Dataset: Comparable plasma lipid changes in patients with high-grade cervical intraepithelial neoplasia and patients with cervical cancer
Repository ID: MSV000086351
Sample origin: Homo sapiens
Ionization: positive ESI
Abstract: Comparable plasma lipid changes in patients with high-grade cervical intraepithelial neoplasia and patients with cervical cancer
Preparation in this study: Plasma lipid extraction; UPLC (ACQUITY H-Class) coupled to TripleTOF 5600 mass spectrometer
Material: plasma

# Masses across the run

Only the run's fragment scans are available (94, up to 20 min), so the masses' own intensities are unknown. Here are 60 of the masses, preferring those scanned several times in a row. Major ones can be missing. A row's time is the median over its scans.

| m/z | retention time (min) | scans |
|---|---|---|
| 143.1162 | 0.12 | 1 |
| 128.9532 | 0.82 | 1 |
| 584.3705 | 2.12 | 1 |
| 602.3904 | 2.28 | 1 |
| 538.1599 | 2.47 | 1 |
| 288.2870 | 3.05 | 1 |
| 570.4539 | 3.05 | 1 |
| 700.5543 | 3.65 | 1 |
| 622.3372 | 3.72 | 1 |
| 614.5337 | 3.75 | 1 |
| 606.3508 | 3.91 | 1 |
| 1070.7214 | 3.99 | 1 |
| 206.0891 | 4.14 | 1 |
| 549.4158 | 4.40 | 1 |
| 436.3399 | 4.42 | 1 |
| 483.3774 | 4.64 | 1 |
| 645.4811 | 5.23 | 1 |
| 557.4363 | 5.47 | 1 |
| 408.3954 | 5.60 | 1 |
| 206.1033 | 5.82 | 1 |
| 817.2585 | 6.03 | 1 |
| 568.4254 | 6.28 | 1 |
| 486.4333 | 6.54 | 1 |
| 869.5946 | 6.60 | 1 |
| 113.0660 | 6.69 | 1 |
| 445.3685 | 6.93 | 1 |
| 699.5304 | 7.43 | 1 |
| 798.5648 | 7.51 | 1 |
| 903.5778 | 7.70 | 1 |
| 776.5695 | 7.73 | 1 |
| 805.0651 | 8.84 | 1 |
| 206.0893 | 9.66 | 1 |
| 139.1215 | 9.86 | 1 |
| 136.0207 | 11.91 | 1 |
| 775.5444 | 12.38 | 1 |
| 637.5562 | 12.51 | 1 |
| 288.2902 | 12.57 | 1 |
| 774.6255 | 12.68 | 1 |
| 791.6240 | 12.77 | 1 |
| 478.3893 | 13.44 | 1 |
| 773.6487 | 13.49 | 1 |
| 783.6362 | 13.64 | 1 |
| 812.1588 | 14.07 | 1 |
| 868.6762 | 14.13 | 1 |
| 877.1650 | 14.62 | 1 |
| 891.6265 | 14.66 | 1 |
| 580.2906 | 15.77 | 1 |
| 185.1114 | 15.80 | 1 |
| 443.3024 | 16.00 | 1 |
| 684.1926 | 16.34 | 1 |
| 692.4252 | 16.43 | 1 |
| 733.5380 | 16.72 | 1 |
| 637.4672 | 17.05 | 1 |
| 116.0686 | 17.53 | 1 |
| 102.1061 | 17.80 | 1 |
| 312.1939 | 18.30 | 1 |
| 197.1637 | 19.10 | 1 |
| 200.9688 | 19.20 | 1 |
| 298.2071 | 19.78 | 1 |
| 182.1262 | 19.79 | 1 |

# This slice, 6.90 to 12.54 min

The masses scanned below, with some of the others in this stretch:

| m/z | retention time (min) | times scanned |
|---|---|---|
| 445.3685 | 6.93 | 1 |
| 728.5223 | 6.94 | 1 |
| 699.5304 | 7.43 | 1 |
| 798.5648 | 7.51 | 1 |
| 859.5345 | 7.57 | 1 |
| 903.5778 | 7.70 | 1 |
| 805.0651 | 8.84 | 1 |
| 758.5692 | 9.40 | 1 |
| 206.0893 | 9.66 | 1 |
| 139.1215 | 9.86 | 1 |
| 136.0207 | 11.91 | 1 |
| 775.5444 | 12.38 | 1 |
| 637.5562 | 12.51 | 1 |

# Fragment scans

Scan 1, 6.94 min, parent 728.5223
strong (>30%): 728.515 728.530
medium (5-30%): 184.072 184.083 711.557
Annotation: Ion formula probably C40H75NO8P+.

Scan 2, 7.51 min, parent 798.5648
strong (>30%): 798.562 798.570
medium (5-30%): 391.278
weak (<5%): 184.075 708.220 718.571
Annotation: A weak lead: PC 36:4;O, C44H80NO9P, [M+H]+. Estimated probability 0.54.
Peaks:
798.570 = C44H81NO9P+ (precursor)
798.562 = C44H81NO9P+ (precursor)
184.075 = C12H10NO+

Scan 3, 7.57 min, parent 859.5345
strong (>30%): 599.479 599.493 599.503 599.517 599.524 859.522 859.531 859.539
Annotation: Ion formula probably C45H80O13P+. Estimated probability 0.51.
Peaks:
859.539 = C45H80O13P+ (precursor)
859.531 = C45H80O13P+ (precursor)
599.503 = C39H67O4+

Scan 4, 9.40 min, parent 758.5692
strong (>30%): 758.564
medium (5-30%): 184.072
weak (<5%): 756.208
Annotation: Likely formula C42H80NO8P ([M+H]+, ion C42H81NO8P+). Estimated probability 0.82.
Peaks:
758.564 = C42H81NO8P+ (precursor)
184.072 = C5H15NO4P+

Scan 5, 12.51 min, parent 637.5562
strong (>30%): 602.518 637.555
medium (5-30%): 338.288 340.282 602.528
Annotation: Likely inorganic or metal-containing ion. Estimated probability 0.65.

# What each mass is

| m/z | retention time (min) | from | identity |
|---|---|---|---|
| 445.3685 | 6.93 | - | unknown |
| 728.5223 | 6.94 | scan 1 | tentatively C40H75NO8P+ |
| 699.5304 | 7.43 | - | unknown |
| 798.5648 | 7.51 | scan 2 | tentatively PC 36:4;O, C44H80NO9P [M+H]+ |
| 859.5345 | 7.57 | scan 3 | tentatively C45H80O13P+ |
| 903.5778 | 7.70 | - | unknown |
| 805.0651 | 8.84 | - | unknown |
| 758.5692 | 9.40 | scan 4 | probably C42H80NO8P [M+H]+ |
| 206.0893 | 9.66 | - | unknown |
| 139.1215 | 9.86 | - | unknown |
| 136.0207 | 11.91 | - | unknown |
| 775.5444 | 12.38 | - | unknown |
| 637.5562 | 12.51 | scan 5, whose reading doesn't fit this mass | unknown |